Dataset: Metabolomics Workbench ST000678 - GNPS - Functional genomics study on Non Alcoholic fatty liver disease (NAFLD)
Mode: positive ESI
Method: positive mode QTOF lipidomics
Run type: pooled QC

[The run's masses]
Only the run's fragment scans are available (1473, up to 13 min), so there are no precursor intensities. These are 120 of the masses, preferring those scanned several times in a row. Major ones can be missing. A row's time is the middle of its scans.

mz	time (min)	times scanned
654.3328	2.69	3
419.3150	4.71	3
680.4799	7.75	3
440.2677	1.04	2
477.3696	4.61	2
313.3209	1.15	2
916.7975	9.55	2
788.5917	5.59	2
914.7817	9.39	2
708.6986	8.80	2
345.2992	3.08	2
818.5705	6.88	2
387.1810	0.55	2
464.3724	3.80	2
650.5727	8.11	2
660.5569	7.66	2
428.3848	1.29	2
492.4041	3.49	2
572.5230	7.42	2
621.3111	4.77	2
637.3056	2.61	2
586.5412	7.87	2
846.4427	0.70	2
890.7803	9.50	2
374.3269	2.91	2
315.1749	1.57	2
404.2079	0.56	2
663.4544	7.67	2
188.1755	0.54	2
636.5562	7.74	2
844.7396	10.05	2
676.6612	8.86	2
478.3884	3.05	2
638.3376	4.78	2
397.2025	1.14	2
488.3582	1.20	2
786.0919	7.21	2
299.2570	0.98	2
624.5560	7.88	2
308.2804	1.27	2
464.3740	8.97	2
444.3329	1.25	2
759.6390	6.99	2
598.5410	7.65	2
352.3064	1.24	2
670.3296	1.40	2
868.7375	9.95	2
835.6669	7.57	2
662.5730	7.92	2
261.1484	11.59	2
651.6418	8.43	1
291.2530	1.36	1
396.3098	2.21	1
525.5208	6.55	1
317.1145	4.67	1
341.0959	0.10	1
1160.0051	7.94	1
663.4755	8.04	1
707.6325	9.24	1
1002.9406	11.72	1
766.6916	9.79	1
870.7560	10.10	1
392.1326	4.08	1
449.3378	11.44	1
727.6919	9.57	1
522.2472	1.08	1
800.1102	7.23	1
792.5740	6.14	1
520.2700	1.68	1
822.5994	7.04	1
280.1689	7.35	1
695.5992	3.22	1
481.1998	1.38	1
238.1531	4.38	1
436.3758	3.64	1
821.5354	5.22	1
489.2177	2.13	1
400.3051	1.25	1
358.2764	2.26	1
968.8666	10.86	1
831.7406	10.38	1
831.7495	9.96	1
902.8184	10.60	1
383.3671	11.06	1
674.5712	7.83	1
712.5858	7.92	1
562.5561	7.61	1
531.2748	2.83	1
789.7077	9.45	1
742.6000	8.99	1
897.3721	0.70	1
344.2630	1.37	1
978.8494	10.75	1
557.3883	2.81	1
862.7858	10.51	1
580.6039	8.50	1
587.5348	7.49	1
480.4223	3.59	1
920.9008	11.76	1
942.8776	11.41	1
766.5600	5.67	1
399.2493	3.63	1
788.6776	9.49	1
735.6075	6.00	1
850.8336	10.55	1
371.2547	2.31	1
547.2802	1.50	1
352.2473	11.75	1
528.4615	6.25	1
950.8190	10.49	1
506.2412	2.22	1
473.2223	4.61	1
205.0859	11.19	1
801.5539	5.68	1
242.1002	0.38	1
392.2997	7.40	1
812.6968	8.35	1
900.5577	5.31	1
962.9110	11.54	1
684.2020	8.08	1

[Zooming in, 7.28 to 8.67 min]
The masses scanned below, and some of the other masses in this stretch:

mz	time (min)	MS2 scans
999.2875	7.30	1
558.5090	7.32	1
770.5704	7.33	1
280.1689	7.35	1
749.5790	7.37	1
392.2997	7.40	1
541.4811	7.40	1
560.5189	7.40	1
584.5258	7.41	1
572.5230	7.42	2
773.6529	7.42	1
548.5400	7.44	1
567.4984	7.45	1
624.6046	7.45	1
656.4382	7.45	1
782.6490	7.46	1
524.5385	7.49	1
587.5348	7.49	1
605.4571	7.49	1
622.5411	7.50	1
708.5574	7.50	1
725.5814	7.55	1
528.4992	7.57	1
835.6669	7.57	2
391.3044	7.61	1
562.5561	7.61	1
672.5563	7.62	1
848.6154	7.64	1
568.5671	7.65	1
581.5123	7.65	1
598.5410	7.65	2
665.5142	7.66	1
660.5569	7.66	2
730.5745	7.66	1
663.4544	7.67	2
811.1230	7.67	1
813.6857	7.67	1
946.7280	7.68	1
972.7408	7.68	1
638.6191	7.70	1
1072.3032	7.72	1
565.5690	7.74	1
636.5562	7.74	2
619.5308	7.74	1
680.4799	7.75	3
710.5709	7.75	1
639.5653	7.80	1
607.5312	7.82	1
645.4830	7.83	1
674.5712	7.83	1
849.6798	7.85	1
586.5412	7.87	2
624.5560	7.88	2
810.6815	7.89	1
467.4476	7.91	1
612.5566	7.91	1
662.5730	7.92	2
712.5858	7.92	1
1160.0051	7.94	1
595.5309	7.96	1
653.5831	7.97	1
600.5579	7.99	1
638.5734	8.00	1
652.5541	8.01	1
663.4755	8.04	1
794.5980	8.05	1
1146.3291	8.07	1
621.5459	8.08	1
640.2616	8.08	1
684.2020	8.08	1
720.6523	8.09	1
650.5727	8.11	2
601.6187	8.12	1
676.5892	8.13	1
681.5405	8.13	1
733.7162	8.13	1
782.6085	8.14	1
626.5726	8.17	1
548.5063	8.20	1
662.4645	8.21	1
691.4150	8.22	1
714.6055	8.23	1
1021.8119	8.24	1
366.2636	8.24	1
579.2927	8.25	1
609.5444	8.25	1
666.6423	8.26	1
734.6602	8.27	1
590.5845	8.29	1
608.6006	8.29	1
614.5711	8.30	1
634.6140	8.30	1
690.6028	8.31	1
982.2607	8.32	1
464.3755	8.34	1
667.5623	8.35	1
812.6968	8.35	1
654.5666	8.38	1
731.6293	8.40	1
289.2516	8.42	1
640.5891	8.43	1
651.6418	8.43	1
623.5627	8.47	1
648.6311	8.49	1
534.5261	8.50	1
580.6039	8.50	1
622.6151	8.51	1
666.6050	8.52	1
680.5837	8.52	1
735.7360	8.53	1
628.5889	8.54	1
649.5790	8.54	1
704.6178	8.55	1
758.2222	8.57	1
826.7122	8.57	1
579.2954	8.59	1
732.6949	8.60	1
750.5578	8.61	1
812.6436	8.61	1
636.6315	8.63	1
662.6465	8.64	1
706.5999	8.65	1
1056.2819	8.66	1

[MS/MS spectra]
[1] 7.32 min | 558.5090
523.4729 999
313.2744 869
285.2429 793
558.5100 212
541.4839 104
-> Lipid: DG 14:0_16:0 (C33H64O5, [M+NH4]+). The spectrum gives chain length, not branching or attachment site.
Assigned peaks: 285.2429 C17H33O3+; 313.2744 C19H37O3+; 523.4729 C33H63O4+ loss of H2O + NH3; 541.4839 C33H65O5+ loss of NH3; 558.5100 precursor

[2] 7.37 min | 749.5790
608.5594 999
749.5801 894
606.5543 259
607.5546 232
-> Neutral losses: C2H8NO4P to 608.5594. Candidate ion formulas, none certain: C40H82N2O8P+ 0.22. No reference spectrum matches.

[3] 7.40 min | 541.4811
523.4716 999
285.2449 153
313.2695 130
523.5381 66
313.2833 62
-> Appears at about the same time as scan 1, and the two masses fit one molecule, C33H64O5, as [M+NH4]+ there and [M+H]+ here. So this ion is probably C33H65O5+.
Assigned peaks: 523.4716 C33H63O4+ loss of H2O

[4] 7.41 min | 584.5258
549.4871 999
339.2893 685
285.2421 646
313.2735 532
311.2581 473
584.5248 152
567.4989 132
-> DG 32:1, C35H66O5, [M+NH4]+; diacylglycerol by its class-specific fragments. Sum composition; the individual chains are not resolved.
Assigned peaks: 285.2421 C17H33O3+; 311.2581 C19H35O3+; 313.2735 C19H37O3+; 339.2893 C21H39O3+; 549.4871 C35H65O4+ loss of H2O + NH3; 567.4989 C35H67O5+ loss of NH3; 584.5248 precursor

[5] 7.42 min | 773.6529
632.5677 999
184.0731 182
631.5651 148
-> Ion formula C44H90N2O6P+; adduct and structure open.

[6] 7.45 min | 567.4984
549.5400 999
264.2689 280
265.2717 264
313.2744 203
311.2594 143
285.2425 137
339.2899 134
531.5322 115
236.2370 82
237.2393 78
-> Comes out with scan 4, and the two masses fit one molecule, C35H66O5, as [M+NH4]+ there and [M+H]+ here. That would make the ion C35H67O5+.

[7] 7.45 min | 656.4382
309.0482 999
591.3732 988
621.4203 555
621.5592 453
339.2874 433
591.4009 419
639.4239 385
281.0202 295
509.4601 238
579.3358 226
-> Best ion formula, uncertain: C35H62NO10+.

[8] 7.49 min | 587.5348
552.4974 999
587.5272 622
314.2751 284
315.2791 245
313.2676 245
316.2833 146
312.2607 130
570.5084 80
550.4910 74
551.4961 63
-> Neutral losses: H2O + NH3 to 552.4974. Candidate ion formulas, none certain: C34H71N2O5+ 0.78. If right, neutral C34H67NO5, [M+NH4]+. Under C34H71N2O5+: fragments: 570.5084 C34H68NO5+, 552.4974 C34H66NO4+, 316.2833 C18H38NO3+, 315.2791 C21H35N2+. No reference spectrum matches.

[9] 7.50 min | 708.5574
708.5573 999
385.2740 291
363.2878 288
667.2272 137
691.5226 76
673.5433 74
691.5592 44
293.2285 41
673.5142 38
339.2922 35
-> Ion formula C45H74NO5+; adduct and structure open. (p = 0.92). Likely class: Glycerolipids. A better scan would help confirm this.
Assigned peaks: 339.2922 C24H37N+•; 363.2878 C23H39O3+; 385.2740 C25H37O3+; 673.5433 C45H71NO3+•; 708.5573 precursor

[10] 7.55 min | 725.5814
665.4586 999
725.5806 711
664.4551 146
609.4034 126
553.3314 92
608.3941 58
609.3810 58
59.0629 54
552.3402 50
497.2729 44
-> Best ion formula, uncertain: C45H77N2O5+. This ion alone may not settle the call. Much of the strong signal is not assigned to this ion.

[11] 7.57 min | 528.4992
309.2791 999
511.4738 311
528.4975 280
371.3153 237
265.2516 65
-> Likely formula C32H62O4 ([M+NH4]+, ion C32H66NO4+). Much of the strong signal is not assigned to this ion.

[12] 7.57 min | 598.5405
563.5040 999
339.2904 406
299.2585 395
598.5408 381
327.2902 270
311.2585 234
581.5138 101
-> Lipid: DG 33:1 (C36H68O5, [M+NH4]+). Sum composition; the individual chains are not resolved.
Assigned peaks: 299.2585 C18H35O3+; 311.2585 C19H35O3+; 327.2902 C20H39O3+; 339.2904 C21H39O3+; 563.5040 C36H67O4+ loss of H2O + NH3; 581.5138 C36H69O5+ loss of NH3; 598.5408 precursor

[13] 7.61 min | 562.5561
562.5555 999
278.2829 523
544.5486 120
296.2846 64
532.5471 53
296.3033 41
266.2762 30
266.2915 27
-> A weak lead: Cer 37:1;O2, C37H73NO3, [M+H-H2O]+. This ion alone may not settle the call. (p = 0.54).
Assigned peaks: 278.2829 C19H36N+; 532.5471 C36H70NO+ loss of CH2O; 562.5555 precursor

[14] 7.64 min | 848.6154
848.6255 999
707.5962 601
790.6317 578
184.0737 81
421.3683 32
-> Best ion formula, uncertain: C49H87NO8P+. (p = 0.88). Likely class: Glycerophospholipids.
Assigned peaks: 184.0737 C5H15NO4P+; 421.3683 C27H49O3+; 707.5962 C47H79O4+ loss of C2H8NO4P; 848.6255 precursor

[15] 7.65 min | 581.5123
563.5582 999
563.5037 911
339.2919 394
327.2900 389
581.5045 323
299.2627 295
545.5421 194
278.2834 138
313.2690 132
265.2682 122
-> Elutes with scan 12, and the two masses fit one molecule, C36H68O5, as [M+NH4]+ there and [M+H]+ here. That would make the ion C36H69O5+.

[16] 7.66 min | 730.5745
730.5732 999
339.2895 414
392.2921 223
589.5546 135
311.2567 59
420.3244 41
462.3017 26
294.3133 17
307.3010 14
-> A weak lead: PE O-36:2, C41H80NO7P, [M+H]+. (p = 0.54).
Assigned peaks: 311.2567 C19H35O3+; 339.2895 C21H39O3+; 392.2921 C20H43NO4P+; 420.3244 C22H47NO4P+; 589.5546 C39H73O3+ loss of C2H8NO4P; 730.5732 precursor

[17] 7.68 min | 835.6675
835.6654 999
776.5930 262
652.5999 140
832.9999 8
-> Probably SM 42:2;O2, C47H93N2O6P, as [M+Na]+. (p = 0.82).
Assigned peaks: 776.5930 C44H84NNaO6P+ loss of C3H9N; 835.6654 precursor

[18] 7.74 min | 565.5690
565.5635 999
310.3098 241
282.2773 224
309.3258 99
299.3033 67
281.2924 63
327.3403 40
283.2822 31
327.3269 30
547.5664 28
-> Ion formula C36H73N2O2+; adduct and structure open. A better scan would help confirm this.

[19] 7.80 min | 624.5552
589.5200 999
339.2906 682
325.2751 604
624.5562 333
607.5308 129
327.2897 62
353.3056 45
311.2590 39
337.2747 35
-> [M+NH4]+ of DG 17:1_18:1, C38H70O5 (rule-based lipid annotation). Double-bond positions are not determined.
Assigned peaks: 325.2751 C20H37O3+; 327.2897 C20H39O3+; 339.2906 C21H39O3+; 353.3056 C22H41O3+; 589.5200 C38H69O4+ loss of H2O + NH3; 607.5308 C38H71O5+ loss of NH3; 624.5562 precursor

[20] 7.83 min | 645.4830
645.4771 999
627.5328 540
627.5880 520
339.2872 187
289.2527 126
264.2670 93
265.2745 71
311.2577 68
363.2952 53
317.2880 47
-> Elutes with scan 19, and the two masses fit one molecule, C38H70O5, as [M+NH4]+ there and [M+K]+ here. Without that clue: Best ion formula, uncertain: C36H70O7P+.

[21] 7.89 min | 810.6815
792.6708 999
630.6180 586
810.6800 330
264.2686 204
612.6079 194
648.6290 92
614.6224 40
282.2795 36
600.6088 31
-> A weak lead: HexCer 42:2;O2, C48H91NO8, [M+H]+. (p = 0.55).
Assigned peaks: 264.2686 C18H34N+; 612.6079 C42H78NO+ loss of C6H14O7; 614.6224 C42H80NO+ loss of C6H12O7; 630.6180 C42H80NO2+ loss of C6H12O6; 648.6290 C42H82NO3+ loss of C6H10O5; 792.6708 C48H90NO7+ loss of H2O; 810.6800 precursor

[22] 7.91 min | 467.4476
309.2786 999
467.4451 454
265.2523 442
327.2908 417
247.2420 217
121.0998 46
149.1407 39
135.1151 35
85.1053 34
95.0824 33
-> Best ion formula, uncertain: C30H59O3+. (p = 0.76). Likely class: Fatty Acyls.
Assigned peaks: 247.2420 C18H31+; 265.2523 C18H33O+; 309.2786 C20H37O2+ loss of C10H22O; 327.2908 C20H39O3+ loss of C10H20; 467.4451 precursor

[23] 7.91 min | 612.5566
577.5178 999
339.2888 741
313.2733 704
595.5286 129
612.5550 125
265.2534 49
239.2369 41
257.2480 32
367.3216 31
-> Fragments are those of a diacylglycerol. Mass fits DG 16:0_18:1, C37H70O5, as [M+NH4]+. Double-bond positions are not determined.
Assigned peaks: 239.2369 C16H31O+; 265.2534 C18H33O+; 313.2733 C19H37O3+; 339.2888 C21H39O3+; 577.5178 C37H69O4+ loss of H2O + NH3; 595.5286 C37H71O5+ loss of NH3; 612.5550 precursor

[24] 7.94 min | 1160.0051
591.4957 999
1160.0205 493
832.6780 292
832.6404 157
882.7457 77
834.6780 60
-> Ion formula C70H136NaO10+; adduct and structure open. This ion alone may not settle the call.

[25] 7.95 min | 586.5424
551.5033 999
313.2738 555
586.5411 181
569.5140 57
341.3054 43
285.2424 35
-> diacylglycerol; DG 16:0_16:0; C35H68O5; [M+NH4]+. Branching and the place of the chain on the backbone are not determined.
Assigned peaks: 313.2738 C19H37O3+; 341.3054 C21H41O3+; 551.5033 C35H67O4+ loss of H2O + NH3; 569.5140 C35H69O5+ loss of NH3; 586.5411 precursor

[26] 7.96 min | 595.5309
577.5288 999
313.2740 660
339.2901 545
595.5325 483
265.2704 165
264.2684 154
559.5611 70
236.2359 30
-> Comes out with scan 23, and together they fit one molecule, C37H70O5, as [M+NH4]+ there and [M+H]+ here. The ion is then C37H71O5+.

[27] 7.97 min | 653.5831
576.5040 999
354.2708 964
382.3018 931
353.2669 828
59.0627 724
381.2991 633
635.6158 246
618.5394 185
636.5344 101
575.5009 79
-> Ion formula C39H77N2O5+; adduct and structure open. This ion alone may not settle the call.

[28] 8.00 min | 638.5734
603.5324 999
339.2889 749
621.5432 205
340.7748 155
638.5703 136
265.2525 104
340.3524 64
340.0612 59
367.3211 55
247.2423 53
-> Lipid: DG 18:1_18:1 (C39H72O5, [M+NH4]+).
Assigned peaks: 247.2423 C18H31+; 265.2525 C18H33O+; 339.2889 C21H39O3+; 367.3211 C23H43O3+; 603.5324 C39H71O4+ loss of H2O + NH3; 621.5432 C39H73O5+ loss of NH3; 638.5703 precursor

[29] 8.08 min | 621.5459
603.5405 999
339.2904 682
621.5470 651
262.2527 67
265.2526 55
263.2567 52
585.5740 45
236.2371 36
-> Appears at about the same time as scan 28, and the two masses fit one molecule, C39H72O5, as [M+NH4]+ there and [M+H]+ here. So this ion is probably C39H73O5+.

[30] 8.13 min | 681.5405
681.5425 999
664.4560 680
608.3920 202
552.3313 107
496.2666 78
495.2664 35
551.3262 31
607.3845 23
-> Ion formula C42H74NaO5+; adduct and structure open. This ion alone may not settle the call.

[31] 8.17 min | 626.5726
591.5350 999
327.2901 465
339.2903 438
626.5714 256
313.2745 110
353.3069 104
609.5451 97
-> The fragments point to diacylglycerol: DG 17:0_18:1, C38H72O5, [M+NH4]+.
Assigned peaks: 313.2745 C19H37O3+; 327.2901 C20H39O3+; 339.2903 C21H39O3+; 591.5350 C38H71O4+ loss of H2O + NH3; 609.5451 C38H73O5+ loss of NH3; 626.5714 precursor

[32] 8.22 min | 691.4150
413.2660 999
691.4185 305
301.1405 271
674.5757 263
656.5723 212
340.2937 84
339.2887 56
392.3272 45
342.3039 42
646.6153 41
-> Likely formula C40H60O8 ([M+Na]+, ion C40H60NaO8+). (p = 0.71).
Assigned peaks: 301.1405 C16H22NaO4+; 339.2887 C21H39O3+; 413.2660 C24H38NaO4+; 691.4185 precursor
Structure candidates for C40H60O8 [M+Na]+, most likely first: CCC(C)C(=O)c1c(O)c(CC=C(C)C)c(O)c(C(CCCCC(C)C)c2c(O)c(CC=C(C)C)c(O)c(C(O)C(C)CC)c2O)c1O (in silico): 18%; none of these: 82%

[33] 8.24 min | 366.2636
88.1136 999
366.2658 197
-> Best ion formula, uncertain: C21H36NO4+. A better scan would help confirm this.

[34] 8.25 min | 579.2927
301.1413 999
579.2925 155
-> Best ion formula, uncertain: C32H44NaO8+. A better scan would help confirm this. (p = 0.79).
Assigned peaks: 301.1413 C16H22NaO4+; 579.2925 precursor

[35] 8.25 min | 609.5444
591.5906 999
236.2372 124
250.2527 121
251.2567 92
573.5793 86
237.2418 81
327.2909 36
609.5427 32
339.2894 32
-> Elutes with scan 31, and together they fit one molecule, C38H72O5, as [M+NH4]+ there and [M+H]+ here. The ion is then C38H73O5+.

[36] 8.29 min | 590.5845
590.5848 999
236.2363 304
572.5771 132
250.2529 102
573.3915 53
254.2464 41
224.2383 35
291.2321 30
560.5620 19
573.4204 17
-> A weak lead: Cer 39:1;O2, C39H77NO3, [M+H-H2O]+. (p = 0.64).
Assigned peaks: 224.2383 C15H30N+; 236.2363 C16H30N+; 250.2529 C17H32N+; 254.2464 C16H32NO+; 291.2321 C19H31O2+; 572.5771 C39H74NO+ loss of H2O; 590.5848 precursor

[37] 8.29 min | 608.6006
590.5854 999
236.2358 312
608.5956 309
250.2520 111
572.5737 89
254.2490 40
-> A weak lead: Cer 39:1;O2, C39H77NO3, [M+H]+. (p = 0.62).
Assigned peaks: 250.2520 C17H32N+; 254.2490 C16H32NO+; 572.5737 C39H74NO+ loss of 2 H2O; 590.5854 C39H76NO2+ loss of H2O; 608.5956 precursor

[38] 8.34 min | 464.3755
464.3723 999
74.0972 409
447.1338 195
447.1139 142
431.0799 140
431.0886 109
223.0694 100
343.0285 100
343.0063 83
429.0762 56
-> Best ion formula, uncertain: C28H50NO4+. A better scan would help confirm this.

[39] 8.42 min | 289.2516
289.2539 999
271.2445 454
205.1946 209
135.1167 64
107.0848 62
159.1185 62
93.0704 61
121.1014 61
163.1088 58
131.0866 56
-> Ion formula C20H33O+; adduct and structure open. A better scan would help confirm this.

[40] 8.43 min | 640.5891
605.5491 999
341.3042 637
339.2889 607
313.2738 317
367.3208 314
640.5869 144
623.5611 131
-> Lipid: DG 36:1 (C39H74O5, [M+NH4]+). Only the total of carbons and double bonds is known.
Assigned peaks: 313.2738 C19H37O3+; 339.2889 C21H39O3+; 341.3042 C21H41O3+; 367.3208 C23H43O3+; 605.5491 C39H73O4+ loss of H2O + NH3; 623.5611 C39H75O5+ loss of NH3; 640.5869 precursor

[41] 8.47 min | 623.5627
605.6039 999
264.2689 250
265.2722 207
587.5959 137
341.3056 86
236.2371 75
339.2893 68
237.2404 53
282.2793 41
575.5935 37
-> Elutes with scan 40, and the two masses fit one molecule, C39H74O5, as [M+NH4]+ there and [M+H]+ here. So this ion is probably C39H75O5+.

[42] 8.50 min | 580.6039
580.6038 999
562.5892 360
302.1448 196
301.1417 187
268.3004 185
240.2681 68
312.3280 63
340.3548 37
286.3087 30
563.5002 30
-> Best ion formula, uncertain: C38H78NO2+. A better scan would help confirm this. (p = 0.71).
Assigned peaks: 240.2681 C16H34N+; 268.3004 C18H38N+; 286.3087 C18H40NO+; 562.5892 C38H76NO+ loss of H2O; 580.6038 precursor
Structure candidates for C38H77NO2 [M+H]+, most likely first: N-(1-hydroxyoctadecan-2-yl)icosanamide, CCCCCCCCCCCCCCCCCCCC(=O)NC(CO)CCCCCCCCCCCCCCCC: 18%; N-[(2S,3R)-3-hydroxyoctadecan-2-yl]icosanamide, CCCCCCCCCCCCCCCCCCCC(=O)NC(C)C(O)CCCCCCCCCCCCCCC: 5%; none of these: 77%

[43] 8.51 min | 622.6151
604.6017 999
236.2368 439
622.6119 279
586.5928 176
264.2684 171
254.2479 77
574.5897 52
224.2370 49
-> Probably Cer 40:1;O2, C40H79NO3, as [M+H]+. (p = 0.70).
Assigned peaks: 224.2370 C15H30N+; 236.2368 C16H30N+; 254.2479 C16H32NO+; 264.2684 C18H34N+; 574.5897 C39H76NO+ loss of CH4O2; 586.5928 C40H76NO+ loss of 2 H2O; 604.6017 C40H78NO2+ loss of H2O; 622.6119 precursor

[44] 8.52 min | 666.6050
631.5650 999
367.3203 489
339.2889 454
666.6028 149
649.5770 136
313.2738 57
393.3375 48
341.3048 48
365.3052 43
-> Lipid: DG 18:1_20:1 (C41H76O5, [M+NH4]+). Double-bond positions are not determined.
Assigned peaks: 313.2738 C19H37O3+; 339.2889 C21H39O3+; 341.3048 C21H41O3+; 365.3052 C23H41O3+; 367.3203 C23H43O3+; 393.3375 C25H45O3+; 631.5650 C41H75O4+ loss of H2O + NH3; 649.5770 C41H77O5+ loss of NH3; 666.6028 precursor

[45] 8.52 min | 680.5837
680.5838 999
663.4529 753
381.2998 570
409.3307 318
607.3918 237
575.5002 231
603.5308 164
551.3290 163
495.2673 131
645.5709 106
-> Ion formula C41H78NO6+; adduct and structure open.

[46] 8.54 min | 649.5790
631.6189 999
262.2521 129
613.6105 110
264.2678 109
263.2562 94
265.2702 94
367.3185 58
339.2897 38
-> Comes out with scan 44, and together they fit one molecule, C41H76O5, as [M+NH4]+ there and [M+H]+ here. The ion is then C41H77O5+.

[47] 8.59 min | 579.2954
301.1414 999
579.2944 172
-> Best ion formula, uncertain: C32H44NaO8+. (p = 0.82).
Assigned peaks: 301.1414 C16H22NaO4+; 579.2944 precursor

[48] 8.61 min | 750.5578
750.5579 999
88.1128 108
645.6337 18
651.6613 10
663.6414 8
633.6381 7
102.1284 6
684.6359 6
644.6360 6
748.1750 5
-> Fragments with one fitting formula: 102.1284 C6H16N+, 88.1128 C5H14N+. No confident formula. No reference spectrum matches.

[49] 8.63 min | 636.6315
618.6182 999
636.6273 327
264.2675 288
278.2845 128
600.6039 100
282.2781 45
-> A weak lead: Cer 41:1;O2, C41H81NO3, [M+H]+. (p = 0.55).
Assigned peaks: 264.2675 C18H34N+; 278.2845 C19H36N+; 282.2781 C18H36NO+; 618.6182 C41H80NO2+ loss of H2O; 636.6273 precursor

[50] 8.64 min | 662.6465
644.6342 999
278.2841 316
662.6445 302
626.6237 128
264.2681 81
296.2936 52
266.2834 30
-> A weak lead: Cer 43:2;O2, C43H83NO3, [M+H]+. (p = 0.59).
Assigned peaks: 264.2681 C18H34N+; 278.2841 C19H36N+; 296.2936 C19H38NO+; 626.6237 C43H80NO+ loss of 2 H2O; 644.6342 C43H82NO2+ loss of H2O; 662.6445 precursor

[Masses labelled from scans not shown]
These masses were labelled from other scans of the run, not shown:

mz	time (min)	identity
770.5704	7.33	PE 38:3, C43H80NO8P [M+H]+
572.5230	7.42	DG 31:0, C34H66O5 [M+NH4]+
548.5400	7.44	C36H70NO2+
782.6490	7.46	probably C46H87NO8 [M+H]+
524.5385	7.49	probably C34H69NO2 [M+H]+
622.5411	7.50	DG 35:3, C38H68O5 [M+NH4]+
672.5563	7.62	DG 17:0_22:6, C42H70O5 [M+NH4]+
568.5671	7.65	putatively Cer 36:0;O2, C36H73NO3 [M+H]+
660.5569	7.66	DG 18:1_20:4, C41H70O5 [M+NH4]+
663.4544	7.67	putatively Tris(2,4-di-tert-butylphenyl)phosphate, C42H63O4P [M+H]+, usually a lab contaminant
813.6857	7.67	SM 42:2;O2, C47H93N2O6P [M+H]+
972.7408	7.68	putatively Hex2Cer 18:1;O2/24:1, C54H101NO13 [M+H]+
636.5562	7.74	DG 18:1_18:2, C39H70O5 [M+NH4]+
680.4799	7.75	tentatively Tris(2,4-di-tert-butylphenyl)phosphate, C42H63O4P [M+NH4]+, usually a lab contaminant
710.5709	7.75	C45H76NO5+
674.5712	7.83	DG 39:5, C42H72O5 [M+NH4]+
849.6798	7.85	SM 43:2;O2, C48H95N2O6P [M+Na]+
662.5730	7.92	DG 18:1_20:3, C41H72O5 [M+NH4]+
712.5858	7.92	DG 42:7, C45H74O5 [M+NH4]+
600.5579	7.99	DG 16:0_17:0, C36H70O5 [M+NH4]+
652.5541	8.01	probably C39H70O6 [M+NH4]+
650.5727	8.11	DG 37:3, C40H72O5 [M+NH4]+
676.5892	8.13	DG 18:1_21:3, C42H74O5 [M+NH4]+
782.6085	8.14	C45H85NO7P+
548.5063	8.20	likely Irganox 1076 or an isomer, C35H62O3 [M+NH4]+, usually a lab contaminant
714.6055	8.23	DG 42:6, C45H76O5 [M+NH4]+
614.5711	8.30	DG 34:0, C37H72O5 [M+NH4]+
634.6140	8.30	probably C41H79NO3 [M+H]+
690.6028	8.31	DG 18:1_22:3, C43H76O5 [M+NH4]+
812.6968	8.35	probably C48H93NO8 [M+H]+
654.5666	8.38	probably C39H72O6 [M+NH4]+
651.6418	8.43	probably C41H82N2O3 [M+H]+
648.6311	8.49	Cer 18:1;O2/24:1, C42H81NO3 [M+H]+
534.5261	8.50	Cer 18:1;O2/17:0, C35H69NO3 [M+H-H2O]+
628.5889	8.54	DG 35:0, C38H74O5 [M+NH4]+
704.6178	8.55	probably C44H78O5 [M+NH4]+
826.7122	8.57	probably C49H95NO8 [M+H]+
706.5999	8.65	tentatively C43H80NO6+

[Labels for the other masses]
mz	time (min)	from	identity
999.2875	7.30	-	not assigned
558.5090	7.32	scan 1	DG 14:0_16:0, C33H64O5 [M+NH4]+
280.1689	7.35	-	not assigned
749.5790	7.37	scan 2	not assigned
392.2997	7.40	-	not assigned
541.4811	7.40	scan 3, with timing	probably [M+H]+ of the molecule that gives 558.5090 (DG 14:0_16:0)
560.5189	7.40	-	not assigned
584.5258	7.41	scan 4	DG 32:1, C35H66O5 [M+NH4]+
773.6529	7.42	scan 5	probably C44H90N2O6P+
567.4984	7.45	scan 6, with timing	probably [M+H]+ of the molecule that gives 584.5258 (DG 32:1)
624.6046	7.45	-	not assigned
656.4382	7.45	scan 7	tentatively C35H62NO10+
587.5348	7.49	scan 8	not assigned
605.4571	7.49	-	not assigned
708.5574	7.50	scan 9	probably C45H74NO5+
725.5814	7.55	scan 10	tentatively C45H77N2O5+ (the spectrum may be mixed)
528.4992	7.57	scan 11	probably C32H62O4 [M+NH4]+ (the spectrum may be mixed)
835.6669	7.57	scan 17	likely SM 42:2;O2, C47H93N2O6P [M+Na]+
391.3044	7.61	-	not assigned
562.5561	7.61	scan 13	tentatively Cer 37:1;O2, C37H73NO3 [M+H-H2O]+
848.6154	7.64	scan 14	tentatively C49H87NO8P+
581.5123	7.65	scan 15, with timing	probably [M+H]+ of the molecule that gives 598.5410 (DG 33:1)
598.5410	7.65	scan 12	DG 33:1, C36H68O5 [M+NH4]+
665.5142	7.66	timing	probably [M+Na]+ of the molecule that gives 660.5569 (DG 18:1_20:4)
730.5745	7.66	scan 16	tentatively PE O-36:2, C41H80NO7P [M+H]+
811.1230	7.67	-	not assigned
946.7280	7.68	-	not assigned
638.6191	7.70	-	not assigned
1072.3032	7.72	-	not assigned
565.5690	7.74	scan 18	probably C36H73N2O2+
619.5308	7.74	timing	probably [M+H]+ of the molecule that gives 636.5562 (DG 18:1_18:2)
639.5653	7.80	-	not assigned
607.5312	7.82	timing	probably [M+H]+ of the molecule that gives 624.5560 (DG 17:1_18:1)
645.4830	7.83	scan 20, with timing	tentatively C36H70O7P+, though it may just be [M+K]+ of the molecule that gives 624.5560 (DG 17:1_18:1)
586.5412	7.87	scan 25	DG 16:0_16:0, C35H68O5 [M+NH4]+
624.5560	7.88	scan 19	DG 17:1_18:1, C38H70O5 [M+NH4]+
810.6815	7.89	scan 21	tentatively HexCer 42:2;O2, C48H91NO8 [M+H]+
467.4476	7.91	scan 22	tentatively C30H59O3+
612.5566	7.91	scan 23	DG 16:0_18:1, C37H70O5 [M+NH4]+
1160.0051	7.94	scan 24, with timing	probably [2M+Na]+ of the molecule that gives 586.5412 (DG 16:0_16:0)
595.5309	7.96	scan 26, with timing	probably [M+H]+ of the molecule that gives 612.5566 (DG 16:0_18:1)
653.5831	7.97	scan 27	probably C39H77N2O5+
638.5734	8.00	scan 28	DG 18:1_18:1, C39H72O5 [M+NH4]+
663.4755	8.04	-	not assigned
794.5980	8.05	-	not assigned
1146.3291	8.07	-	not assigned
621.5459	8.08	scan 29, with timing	probably [M+H]+ of the molecule that gives 638.5734 (DG 18:1_18:1)
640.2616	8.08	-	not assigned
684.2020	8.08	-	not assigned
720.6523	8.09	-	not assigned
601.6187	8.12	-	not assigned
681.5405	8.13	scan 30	probably C42H74NaO5+
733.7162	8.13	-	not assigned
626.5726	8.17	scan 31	DG 17:0_18:1, C38H72O5 [M+NH4]+
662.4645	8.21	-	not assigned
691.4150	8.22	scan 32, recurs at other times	probably C40H60O8 [M+Na]+ (perhaps background, or a peak's tail)
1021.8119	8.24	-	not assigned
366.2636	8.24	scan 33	tentatively C21H36NO4+
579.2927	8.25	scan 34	tentatively C32H44NaO8+
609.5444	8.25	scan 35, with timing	probably [M+H]+ of the molecule that gives 626.5726 (DG 17:0_18:1)
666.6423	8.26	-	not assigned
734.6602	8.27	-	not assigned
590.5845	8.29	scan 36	tentatively Cer 39:1;O2, C39H77NO3 [M+H-H2O]+
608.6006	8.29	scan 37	tentatively Cer 39:1;O2, C39H77NO3 [M+H]+
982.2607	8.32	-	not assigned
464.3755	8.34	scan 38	tentatively C28H50NO4+
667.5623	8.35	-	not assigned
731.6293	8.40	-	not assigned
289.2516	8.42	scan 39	probably C20H33O+
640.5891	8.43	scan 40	DG 36:1, C39H74O5 [M+NH4]+
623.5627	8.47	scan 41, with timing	probably [M+H]+ of the molecule that gives 640.5891 (DG 36:1)
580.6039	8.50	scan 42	tentatively C38H78NO2+
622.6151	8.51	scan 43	likely Cer 40:1;O2, C40H79NO3 [M+H]+
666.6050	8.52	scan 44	DG 18:1_20:1, C41H76O5 [M+NH4]+
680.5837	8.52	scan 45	probably C41H78NO6+
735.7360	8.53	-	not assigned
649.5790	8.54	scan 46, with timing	probably [M+H]+ of the molecule that gives 666.6050 (DG 18:1_20:1)
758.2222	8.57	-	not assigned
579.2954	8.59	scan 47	tentatively C32H44NaO8+
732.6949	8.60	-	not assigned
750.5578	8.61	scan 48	not assigned
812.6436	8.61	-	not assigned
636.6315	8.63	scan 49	tentatively Cer 41:1;O2, C41H81NO3 [M+H]+
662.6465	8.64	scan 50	tentatively Cer 43:2;O2, C43H83NO3 [M+H]+
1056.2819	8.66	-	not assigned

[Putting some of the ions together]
- At 7.32 min, 2 masses probably come from one molecule, DG 14:0_16:0 (C33H64O5): 558.5090 [M+NH4]+ and 541.4811 [M+H]+.
- At 7.41 min, 2 masses probably come from one molecule, DG 32:1 (C35H66O5): 584.5258 [M+NH4]+ and 567.4984 [M+H]+.
- At 7.65 min, 2 masses probably come from one molecule, DG 33:1 (C36H68O5): 598.5410 [M+NH4]+ and 581.5123 [M+H]+.
- At 7.66 min, 2 masses probably come from one molecule, DG 18:1_20:4 (C41H70O5): 660.5569 [M+NH4]+ and 665.5142 [M+Na]+.
- At 7.74 min, 2 masses probably come from one molecule, DG 18:1_18:2 (C39H70O5): 636.5562 [M+NH4]+ and 619.5308 [M+H]+.
- At 7.87 min, 2 masses probably come from one molecule, DG 16:0_16:0 (C35H68O5): 586.5412 [M+NH4]+ and 1160.0051 [2M+Na]+.
- At 7.88 min, 2 masses probably come from one molecule, DG 17:1_18:1 (C38H70O5): 624.5560 [M+NH4]+ and 607.5312 [M+H]+.
- At 7.91 min, 2 masses probably come from one molecule, DG 16:0_18:1 (C37H70O5): 612.5566 [M+NH4]+ and 595.5309 [M+H]+.
- At 8.00 min, 2 masses probably come from one molecule, DG 18:1_18:1 (C39H72O5): 638.5734 [M+NH4]+ and 621.5459 [M+H]+.
- At 8.17 min, 2 masses probably come from one molecule, DG 17:0_18:1 (C38H72O5): 626.5726 [M+NH4]+ and 609.5444 [M+H]+.
- At 8.43 min, 2 masses probably come from one molecule, DG 36:1 (C39H74O5): 640.5891 [M+NH4]+ and 623.5627 [M+H]+.
- At 8.52 min, 2 masses probably come from one molecule, DG 18:1_20:1 (C41H76O5): 666.6050 [M+NH4]+ and 649.5790 [M+H]+.